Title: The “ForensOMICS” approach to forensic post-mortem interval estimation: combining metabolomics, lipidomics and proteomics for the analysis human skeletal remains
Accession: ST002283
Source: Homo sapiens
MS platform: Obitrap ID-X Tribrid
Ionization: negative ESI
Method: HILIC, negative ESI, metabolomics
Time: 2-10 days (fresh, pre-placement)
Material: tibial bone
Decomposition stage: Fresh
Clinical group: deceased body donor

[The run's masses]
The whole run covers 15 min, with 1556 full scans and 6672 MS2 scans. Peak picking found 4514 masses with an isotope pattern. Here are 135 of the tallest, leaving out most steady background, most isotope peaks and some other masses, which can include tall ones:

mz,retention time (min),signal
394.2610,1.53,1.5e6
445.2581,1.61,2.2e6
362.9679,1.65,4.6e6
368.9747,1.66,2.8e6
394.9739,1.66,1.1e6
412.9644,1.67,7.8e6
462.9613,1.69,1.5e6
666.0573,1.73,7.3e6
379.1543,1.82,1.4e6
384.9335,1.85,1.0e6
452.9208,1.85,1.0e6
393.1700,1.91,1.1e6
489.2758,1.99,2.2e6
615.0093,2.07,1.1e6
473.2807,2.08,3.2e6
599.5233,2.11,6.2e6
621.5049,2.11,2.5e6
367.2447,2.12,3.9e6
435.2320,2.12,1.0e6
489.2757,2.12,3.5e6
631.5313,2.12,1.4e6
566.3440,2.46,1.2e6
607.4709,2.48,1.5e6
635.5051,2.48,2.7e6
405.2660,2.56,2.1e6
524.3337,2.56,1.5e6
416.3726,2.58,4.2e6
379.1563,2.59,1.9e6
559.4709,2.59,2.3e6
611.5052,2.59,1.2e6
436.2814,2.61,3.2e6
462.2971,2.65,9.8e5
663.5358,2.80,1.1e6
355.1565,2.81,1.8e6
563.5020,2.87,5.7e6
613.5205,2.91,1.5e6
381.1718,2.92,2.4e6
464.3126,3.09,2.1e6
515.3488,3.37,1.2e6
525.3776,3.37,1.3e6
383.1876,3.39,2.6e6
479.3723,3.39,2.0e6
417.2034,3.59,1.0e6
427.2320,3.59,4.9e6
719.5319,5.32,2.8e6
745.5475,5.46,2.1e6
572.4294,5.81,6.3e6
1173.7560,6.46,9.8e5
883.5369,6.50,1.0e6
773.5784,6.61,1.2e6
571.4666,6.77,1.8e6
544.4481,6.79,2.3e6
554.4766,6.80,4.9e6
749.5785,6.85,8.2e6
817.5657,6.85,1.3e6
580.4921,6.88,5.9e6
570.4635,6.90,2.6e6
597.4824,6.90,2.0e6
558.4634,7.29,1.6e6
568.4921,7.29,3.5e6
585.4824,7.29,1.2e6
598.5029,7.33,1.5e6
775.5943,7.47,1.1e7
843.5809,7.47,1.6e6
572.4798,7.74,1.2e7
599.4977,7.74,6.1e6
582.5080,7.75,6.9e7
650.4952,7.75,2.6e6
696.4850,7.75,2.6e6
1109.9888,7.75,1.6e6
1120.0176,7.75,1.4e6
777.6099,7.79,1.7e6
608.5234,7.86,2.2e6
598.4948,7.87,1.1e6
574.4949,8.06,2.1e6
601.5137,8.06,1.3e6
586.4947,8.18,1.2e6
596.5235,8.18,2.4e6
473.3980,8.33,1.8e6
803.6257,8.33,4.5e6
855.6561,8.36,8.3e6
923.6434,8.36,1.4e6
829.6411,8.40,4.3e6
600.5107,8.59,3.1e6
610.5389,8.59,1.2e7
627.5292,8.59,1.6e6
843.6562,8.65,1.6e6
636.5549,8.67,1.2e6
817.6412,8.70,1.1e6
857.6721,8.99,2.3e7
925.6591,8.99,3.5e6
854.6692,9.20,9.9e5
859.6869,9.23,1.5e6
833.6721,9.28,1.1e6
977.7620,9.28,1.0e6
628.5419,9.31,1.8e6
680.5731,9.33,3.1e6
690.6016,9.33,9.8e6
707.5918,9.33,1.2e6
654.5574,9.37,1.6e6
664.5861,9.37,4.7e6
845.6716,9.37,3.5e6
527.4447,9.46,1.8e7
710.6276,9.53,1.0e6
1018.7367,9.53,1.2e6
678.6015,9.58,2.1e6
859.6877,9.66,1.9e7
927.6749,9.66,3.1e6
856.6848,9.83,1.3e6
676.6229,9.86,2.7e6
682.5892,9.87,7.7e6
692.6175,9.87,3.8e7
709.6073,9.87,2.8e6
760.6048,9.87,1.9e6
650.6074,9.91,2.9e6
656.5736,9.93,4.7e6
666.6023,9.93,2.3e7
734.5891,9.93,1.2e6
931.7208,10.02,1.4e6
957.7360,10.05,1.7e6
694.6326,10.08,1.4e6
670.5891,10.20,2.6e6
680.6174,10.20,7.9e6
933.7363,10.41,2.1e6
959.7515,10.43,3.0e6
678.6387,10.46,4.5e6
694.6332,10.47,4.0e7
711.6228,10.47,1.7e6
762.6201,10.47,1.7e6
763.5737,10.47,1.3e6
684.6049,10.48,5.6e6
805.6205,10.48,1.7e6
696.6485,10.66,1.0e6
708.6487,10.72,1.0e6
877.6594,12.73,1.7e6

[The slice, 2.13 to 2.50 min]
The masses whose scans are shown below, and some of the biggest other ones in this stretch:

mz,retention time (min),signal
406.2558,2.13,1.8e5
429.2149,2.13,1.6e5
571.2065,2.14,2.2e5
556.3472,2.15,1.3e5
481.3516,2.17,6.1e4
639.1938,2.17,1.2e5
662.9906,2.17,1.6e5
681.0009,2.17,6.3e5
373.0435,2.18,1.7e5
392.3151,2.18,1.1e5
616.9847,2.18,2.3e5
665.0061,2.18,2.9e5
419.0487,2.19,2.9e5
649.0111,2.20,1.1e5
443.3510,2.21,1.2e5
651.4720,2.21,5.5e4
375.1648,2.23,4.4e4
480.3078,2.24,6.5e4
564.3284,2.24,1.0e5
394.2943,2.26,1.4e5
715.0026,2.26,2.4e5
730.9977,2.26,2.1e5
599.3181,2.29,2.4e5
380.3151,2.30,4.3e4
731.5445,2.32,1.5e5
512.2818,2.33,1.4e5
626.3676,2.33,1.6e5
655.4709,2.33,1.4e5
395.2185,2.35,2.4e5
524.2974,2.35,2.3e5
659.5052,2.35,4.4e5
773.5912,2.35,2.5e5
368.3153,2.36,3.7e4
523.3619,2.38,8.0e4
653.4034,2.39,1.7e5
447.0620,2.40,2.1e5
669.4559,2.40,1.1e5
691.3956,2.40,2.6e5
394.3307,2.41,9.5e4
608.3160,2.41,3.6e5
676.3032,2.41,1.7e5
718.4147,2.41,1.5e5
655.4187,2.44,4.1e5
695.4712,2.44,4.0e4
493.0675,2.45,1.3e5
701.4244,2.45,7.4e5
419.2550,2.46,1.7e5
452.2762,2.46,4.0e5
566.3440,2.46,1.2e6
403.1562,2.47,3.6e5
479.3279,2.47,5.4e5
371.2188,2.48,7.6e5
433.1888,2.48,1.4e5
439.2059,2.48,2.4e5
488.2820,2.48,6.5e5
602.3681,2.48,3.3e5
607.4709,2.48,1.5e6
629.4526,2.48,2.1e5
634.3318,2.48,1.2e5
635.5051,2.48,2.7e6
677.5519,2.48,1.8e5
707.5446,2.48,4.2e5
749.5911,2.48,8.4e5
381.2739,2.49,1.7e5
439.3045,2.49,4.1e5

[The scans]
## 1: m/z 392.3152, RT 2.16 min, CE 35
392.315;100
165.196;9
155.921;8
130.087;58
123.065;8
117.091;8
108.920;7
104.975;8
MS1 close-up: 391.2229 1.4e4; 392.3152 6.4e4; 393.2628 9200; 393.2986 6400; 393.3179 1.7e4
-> Tentatively the lipid FA 18:2 amide of leucine (C24H43NO3, [M-H]-). (p = 0.52).
Peak formulas, by exact mass: 392.315: C24H42NO3- precursor; 130.087: C6H12NO2-; 117.091: C6H13O2-

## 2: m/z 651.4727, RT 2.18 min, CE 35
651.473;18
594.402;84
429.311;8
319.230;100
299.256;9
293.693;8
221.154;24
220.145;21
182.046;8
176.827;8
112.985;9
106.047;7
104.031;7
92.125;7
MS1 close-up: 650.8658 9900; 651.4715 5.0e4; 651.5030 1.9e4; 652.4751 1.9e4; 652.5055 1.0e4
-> Tentatively the lipid SM 27:0;O2 (C32H67N2O6P, [M+HCOO]-). A better scan would help confirm this. (p = 0.69).
Peak formulas, by exact mass: 651.473: C33H68N2O8P- precursor; 299.256: C18H35O3-; 221.154: C14H21O2-; 182.046: C8H8NO4-

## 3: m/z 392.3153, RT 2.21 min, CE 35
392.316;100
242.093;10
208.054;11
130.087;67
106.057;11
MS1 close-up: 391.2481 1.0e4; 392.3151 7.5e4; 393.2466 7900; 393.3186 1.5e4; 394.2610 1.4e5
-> Probably FA 18:2 amide of leucine, C24H43NO3, as [M-H]-. A better scan would help confirm this. (p = 0.73).
Peak formulas, by exact mass: 392.316: C24H42NO3- precursor; 130.087: C6H12NO2-

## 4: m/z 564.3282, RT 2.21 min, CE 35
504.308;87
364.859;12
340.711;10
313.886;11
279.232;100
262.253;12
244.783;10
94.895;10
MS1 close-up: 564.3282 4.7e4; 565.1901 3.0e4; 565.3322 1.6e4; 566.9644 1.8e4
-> LPC 18:2, C26H50NO7P, [M+HCOO]-; lysophosphatidylcholine by its class-specific fragments.
Peak formulas, by exact mass: 504.308: C25H47NO7P- (loss of C2H4O2); 279.232: C18H31O2-; 262.253: C18H32N-

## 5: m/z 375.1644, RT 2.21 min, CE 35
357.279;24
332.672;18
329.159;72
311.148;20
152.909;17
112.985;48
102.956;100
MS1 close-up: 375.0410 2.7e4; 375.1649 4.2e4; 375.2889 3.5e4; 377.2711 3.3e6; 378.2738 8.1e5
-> Tentative composition C17H27O9-. Some main peaks are unassigned, so the spectrum may be mixed. The spectrum may be mixed.

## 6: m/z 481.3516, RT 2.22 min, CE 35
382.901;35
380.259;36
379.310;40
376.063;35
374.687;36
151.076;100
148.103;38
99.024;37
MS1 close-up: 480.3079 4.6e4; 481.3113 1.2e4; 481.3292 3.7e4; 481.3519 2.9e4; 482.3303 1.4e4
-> Composition C28H49O6-; not identified further. A better scan would help confirm this. The spectrum may be mixed.

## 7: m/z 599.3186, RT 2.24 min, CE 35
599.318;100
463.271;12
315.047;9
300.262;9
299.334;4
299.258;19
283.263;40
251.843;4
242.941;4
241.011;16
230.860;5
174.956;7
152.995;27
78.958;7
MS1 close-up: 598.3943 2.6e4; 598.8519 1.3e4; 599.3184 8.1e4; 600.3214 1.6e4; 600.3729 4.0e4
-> lysophosphatidylinositol; LPI 18:0; C27H53O12P; [M-H]-.
Peak formulas, by exact mass: 599.318: C27H52O12P- precursor; 463.271: C26H39O7-; 299.258: C18H35O3-; 283.263: C18H35O2-; 241.011: C6H10O8P-; 152.995: C3H6O5P-; 78.958: O3P-

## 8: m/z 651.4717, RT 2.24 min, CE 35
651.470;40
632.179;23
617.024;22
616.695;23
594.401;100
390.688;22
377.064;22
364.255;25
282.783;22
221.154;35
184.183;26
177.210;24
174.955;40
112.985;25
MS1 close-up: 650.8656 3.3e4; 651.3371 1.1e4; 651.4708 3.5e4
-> Tentative composition C33H68N2O8P-. A better scan would help confirm this. The spectrum may be mixed.

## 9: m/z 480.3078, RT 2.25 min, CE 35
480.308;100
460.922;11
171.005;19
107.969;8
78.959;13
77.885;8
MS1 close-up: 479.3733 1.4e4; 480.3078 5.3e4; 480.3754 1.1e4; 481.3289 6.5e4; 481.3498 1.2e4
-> Ion C23H47NO7P-, likely [M-H]- of C23H48NO7P; structure open. (p = 0.92). Likely class: Glycerophospholipids. A better scan would help confirm this.
Peak formulas, by exact mass: 480.308: C23H47NO7P- precursor; 171.005: C3H8O6P-; 78.959: O3P-

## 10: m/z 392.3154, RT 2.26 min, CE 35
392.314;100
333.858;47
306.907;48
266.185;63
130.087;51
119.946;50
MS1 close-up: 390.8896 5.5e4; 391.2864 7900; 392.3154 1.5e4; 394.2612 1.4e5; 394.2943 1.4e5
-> Composition C24H42NO3-; not identified further. A better scan would help confirm this. Some main peaks are unassigned, so the spectrum may be mixed.

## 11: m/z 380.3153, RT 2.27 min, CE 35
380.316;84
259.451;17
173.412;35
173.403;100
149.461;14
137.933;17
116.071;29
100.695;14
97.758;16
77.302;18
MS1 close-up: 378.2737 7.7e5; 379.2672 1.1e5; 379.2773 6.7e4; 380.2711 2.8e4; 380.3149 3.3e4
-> Composition C23H42NO3-; not identified further. A better scan would help confirm this. Some main peaks are unassigned, so the spectrum may be mixed. The spectrum may be mixed.

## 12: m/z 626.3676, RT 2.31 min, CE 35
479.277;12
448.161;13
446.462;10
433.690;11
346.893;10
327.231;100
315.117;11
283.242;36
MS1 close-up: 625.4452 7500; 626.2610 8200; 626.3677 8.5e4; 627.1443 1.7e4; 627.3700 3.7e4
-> Ranked ion formulas (unconfirmed): C36H52NO8- 0.16.

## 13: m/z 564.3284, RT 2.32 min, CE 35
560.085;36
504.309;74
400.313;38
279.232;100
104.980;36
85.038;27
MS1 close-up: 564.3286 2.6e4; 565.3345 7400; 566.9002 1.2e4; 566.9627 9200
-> LPC 18:2, C26H50NO7P, [M+HCOO]-; lysophosphatidylcholine by its class-specific fragments.
Peak formulas, by exact mass: 504.309: C25H47NO7P- (loss of C2H4O2); 279.232: C18H31O2-

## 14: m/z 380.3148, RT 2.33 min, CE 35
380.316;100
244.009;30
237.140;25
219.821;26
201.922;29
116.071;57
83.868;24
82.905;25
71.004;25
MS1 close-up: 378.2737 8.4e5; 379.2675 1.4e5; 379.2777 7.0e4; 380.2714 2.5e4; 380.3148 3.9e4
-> Composition C23H42NO3-; not identified further. A better scan would help confirm this. Some main peaks are unassigned, so the spectrum may be mixed. The spectrum may be mixed.

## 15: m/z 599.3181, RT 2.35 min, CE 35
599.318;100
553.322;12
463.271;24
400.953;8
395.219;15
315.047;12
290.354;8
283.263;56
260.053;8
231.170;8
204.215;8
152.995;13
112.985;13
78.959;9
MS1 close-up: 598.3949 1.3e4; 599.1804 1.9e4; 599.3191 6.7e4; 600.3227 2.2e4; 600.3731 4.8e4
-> lysophosphatidylinositol; LPI 18:0; C27H53O12P; [M-H]-.
Peak formulas, by exact mass: 599.318: C27H52O12P- precursor; 463.271: C26H39O7-; 395.219: C18H36O7P-; 283.263: C18H35O2-; 152.995: C3H6O5P-; 78.959: O3P-

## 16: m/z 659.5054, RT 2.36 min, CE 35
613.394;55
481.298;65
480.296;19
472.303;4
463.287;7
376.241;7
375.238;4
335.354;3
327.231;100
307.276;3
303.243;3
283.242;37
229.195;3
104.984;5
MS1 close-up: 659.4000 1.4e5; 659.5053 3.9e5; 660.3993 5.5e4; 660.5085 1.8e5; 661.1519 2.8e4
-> Tentative composition C36H72N2O6P-. A better scan would help confirm this. Some main peaks are unassigned, so the spectrum may be mixed.

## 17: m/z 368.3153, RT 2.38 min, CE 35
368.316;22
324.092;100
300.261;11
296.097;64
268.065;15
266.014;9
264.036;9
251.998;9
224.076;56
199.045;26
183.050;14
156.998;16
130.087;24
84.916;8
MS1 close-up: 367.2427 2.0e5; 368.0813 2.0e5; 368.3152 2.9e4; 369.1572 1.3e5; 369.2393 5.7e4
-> Composition C22H42NO3-; not identified further. A better scan would help confirm this. Some main peaks are unassigned, so the spectrum may be mixed. The spectrum may be mixed.

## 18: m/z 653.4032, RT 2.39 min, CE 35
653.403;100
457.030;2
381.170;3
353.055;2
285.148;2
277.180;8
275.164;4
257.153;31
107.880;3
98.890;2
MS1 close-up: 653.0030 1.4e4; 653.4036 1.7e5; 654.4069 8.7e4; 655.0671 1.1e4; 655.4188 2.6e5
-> Ion C39H57O8-, likely [M-H]- of C39H58O8; structure open. (p = 0.79).
Possible structures for C39H58O8 [M-H]- (probability): CC(C)(C)c1cc(C=CC(=O)OCC(CO)(CO)COC(=O)CCc2cc(C(C)(C)C)c(O)c(C(C)(C)C)c2)cc(C(C)(C)C)c1O (in silico) (21%); something else (79%)
Peak formulas, by exact mass: 653.403: C39H57O8- precursor; 381.170: C23H25O5-; 285.148: C18H21O3-; 277.180: C17H25O3-; 275.164: C17H23O3-; 257.153: C17H21O2-

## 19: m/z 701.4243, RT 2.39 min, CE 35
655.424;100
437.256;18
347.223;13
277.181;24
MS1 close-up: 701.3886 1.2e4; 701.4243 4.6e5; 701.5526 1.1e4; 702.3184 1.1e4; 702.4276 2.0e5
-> Composition C40H61O10-; not identified further. (p = 0.98).
Peak formulas, by exact mass: 655.424: C39H59O8- (loss of CH2O2); 437.256: C24H37O7-; 347.223: C21H31O4-; 277.181: C17H25O3-

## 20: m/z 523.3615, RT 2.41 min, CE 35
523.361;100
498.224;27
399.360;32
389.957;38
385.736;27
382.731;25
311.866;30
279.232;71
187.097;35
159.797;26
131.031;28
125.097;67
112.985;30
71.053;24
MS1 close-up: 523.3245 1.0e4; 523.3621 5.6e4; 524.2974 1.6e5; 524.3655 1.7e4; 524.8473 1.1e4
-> Composition C30H51O7-; not identified further. A better scan would help confirm this.

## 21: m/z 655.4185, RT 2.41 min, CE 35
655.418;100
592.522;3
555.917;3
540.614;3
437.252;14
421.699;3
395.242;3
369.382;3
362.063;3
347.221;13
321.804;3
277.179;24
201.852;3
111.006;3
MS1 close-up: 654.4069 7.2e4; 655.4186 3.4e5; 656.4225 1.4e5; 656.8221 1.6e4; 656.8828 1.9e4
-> [M-H]- of C39H60O8; best candidate, uncertain: CC(C)(C)c1cc(CCC(=O)OCC(CO)(CO)COC(=O)CCc2cc(C(C)(C)C)c(O)c(C(C)(C)C)c2)cc(C(C)(C)C)c1O. (p = 0.58).
Possible structures for C39H60O8 [M-H]- (probability): CC(C)(C)c1cc(CCC(=O)OCC(CO)(CO)COC(=O)CCc2cc(C(C)(C)C)c(O)c(C(C)(C)C)c2)cc(C(C)(C)C)c1O (58%); something else (42%)
Peak formulas, by exact mass: 655.418: C39H59O8- precursor; 437.252: C24H37O7-; 395.242: C22H35O6-; 347.221: C21H31O4-; 277.179: C17H25O3-

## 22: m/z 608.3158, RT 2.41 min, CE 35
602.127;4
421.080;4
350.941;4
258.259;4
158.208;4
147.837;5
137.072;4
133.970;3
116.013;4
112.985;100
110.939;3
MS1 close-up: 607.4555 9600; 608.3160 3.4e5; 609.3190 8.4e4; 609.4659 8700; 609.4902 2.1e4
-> Composition C26H52NNaO11P-; not identified further. This ion alone may not settle the call. (p = 0.96).
Peak formulas, by exact mass: 112.985: C2H2NaO4-

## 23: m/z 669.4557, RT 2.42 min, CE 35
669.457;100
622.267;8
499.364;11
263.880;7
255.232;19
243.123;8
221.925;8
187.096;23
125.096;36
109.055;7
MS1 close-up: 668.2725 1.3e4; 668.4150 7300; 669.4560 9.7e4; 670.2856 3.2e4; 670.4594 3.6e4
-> Tentative composition C37H65O10-.
Peak formulas, by exact mass: 669.457: C37H65O10- precursor; 499.364: C28H51O7-; 255.232: C16H31O2-; 243.123: C12H19O5-; 187.096: C9H15O4-; 125.096: C8H13O-

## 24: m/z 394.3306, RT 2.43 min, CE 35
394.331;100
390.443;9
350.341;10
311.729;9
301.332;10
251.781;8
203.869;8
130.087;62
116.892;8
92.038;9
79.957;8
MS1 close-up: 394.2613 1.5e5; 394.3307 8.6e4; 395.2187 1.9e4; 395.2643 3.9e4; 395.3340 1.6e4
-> Tentatively the lipid FA 18:1 amide of leucine (C24H45NO3, [M-H]-). (p = 0.55) The spectrum may be mixed.
Peak formulas, by exact mass: 394.331: C24H44NO3- precursor; 350.341: C23H44NO- (loss of CO2); 130.087: C6H12NO2-

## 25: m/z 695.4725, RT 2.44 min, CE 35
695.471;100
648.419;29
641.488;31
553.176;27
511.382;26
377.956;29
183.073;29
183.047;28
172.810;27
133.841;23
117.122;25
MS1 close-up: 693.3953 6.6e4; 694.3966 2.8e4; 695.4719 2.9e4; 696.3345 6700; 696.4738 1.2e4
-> Tentative composition C39H67O10-. A better scan would help confirm this. Some main peaks are unassigned, so the spectrum may be mixed.

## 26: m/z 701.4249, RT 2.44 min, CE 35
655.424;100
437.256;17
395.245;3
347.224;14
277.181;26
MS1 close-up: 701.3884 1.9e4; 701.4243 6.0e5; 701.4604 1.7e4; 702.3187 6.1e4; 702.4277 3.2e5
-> Comes out with scan 21, and together they fit one molecule, C39H60O8, as [M-H]- there and [M+HCOO]- here. That would make the ion C40H61O10-.
Peak formulas, by exact mass: 655.424: C39H59O8- (loss of CH2O2); 437.256: C24H37O7-; 347.224: C21H31O4-; 277.181: C17H25O3-

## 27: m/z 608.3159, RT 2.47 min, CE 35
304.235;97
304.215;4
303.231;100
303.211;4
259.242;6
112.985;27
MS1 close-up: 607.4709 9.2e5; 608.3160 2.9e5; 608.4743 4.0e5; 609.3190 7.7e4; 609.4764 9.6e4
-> Composition C26H52NNaO11P-; not identified further. This ion alone may not settle the call. (p = 0.96).
Peak formulas, by exact mass: 112.985: C2H2NaO4-

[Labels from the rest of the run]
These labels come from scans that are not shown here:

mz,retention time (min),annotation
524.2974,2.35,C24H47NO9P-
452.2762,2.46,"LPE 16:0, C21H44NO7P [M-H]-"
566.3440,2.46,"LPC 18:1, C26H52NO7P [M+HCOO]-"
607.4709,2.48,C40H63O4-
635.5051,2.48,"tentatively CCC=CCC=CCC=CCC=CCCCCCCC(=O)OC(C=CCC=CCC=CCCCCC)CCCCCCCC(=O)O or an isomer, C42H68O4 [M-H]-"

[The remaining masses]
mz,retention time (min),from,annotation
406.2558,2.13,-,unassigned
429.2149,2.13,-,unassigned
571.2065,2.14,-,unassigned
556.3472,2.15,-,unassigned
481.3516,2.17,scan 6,probably C28H49O6- (the spectrum may be mixed)
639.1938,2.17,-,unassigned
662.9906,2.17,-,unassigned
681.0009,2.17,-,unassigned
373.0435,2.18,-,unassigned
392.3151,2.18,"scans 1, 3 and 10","likely FA 18:2 amide of leucine, C24H43NO3 [M-H]-"
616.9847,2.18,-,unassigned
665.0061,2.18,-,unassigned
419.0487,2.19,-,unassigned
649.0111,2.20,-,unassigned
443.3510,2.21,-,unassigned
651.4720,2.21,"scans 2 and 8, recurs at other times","tentatively SM 27:0;O2, C32H67N2O6P [M+HCOO]- (perhaps background, or a peak's tail)"
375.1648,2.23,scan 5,tentatively C17H27O9- (the spectrum may be mixed)
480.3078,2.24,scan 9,probably C23H48NO7P [M-H]-
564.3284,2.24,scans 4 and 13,"LPC 18:2, C26H50NO7P [M+HCOO]-"
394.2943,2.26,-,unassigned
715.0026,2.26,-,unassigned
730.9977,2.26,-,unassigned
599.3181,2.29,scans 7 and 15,"LPI 18:0, C27H53O12P [M-H]-"
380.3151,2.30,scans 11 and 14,probably C23H42NO3- (the spectrum may be mixed)
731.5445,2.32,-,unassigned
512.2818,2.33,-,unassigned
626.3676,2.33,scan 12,unassigned
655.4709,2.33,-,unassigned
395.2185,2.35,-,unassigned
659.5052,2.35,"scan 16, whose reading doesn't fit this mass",unassigned
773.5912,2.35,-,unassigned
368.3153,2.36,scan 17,probably C22H42NO3- (the spectrum may be mixed)
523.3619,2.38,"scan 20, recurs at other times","probably C30H51O7- (perhaps background, or a peak's tail)"
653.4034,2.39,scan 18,probably C39H58O8 [M-H]-
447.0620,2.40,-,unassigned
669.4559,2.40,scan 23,tentatively C37H65O10-
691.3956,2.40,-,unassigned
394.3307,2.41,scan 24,"tentatively FA 18:1 amide of leucine, C24H45NO3 [M-H]- (the spectrum may be mixed)"
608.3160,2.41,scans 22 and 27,probably C26H52NNaO11P-
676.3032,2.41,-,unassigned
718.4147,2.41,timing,"probably [M+NO3]- of the molecule that gives 655.4187 (C39H60O8), usually a lab contaminant"
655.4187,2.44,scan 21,"tentatively CC(C)(C)c1cc(CCC(=O)OCC(CO)(CO)COC(=O)CCc2cc(C(C)(C)C)c(O)c(C(C)(C)C)c2)cc(C(C)(C)C)c1O, C39H60O8 [M-H]-, usually a lab contaminant"
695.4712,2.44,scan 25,tentatively C39H67O10- (the spectrum may be mixed)
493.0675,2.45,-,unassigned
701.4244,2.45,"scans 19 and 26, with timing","probably [M+HCOO]- of the molecule that gives 655.4187 (C39H60O8), usually a lab contaminant"
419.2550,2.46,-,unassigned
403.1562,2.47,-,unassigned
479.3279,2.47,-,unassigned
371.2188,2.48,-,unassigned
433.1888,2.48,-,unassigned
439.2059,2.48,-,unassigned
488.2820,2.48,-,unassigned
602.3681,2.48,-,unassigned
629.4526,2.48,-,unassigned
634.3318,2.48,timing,probably [M+HCOO+HCOONa]- of the molecule that gives 566.3440 (LPC 18:1)
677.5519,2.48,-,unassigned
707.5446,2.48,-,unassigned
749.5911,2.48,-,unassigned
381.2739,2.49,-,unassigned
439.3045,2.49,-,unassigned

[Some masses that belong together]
- At 2.44 min, 3 masses probably come from one molecule, tentatively CC(C)(C)c1cc(CCC(=O)OCC(CO)(CO)COC(=O)CCc2cc(C(C)(C)C)c(O)c(C(C)(C)C)c2)cc(C(C)(C)C)c1O (C39H60O8), usually a lab contaminant: 655.4187 [M-H]-, 701.4244 [M+HCOO]- and 718.4147 [M+NO3]-.
- At 2.46 min, 2 masses probably come from one molecule, LPC 18:1 (C26H52NO7P): 566.3440 [M+HCOO]- and 634.3318 [M+HCOO+HCOONa]-.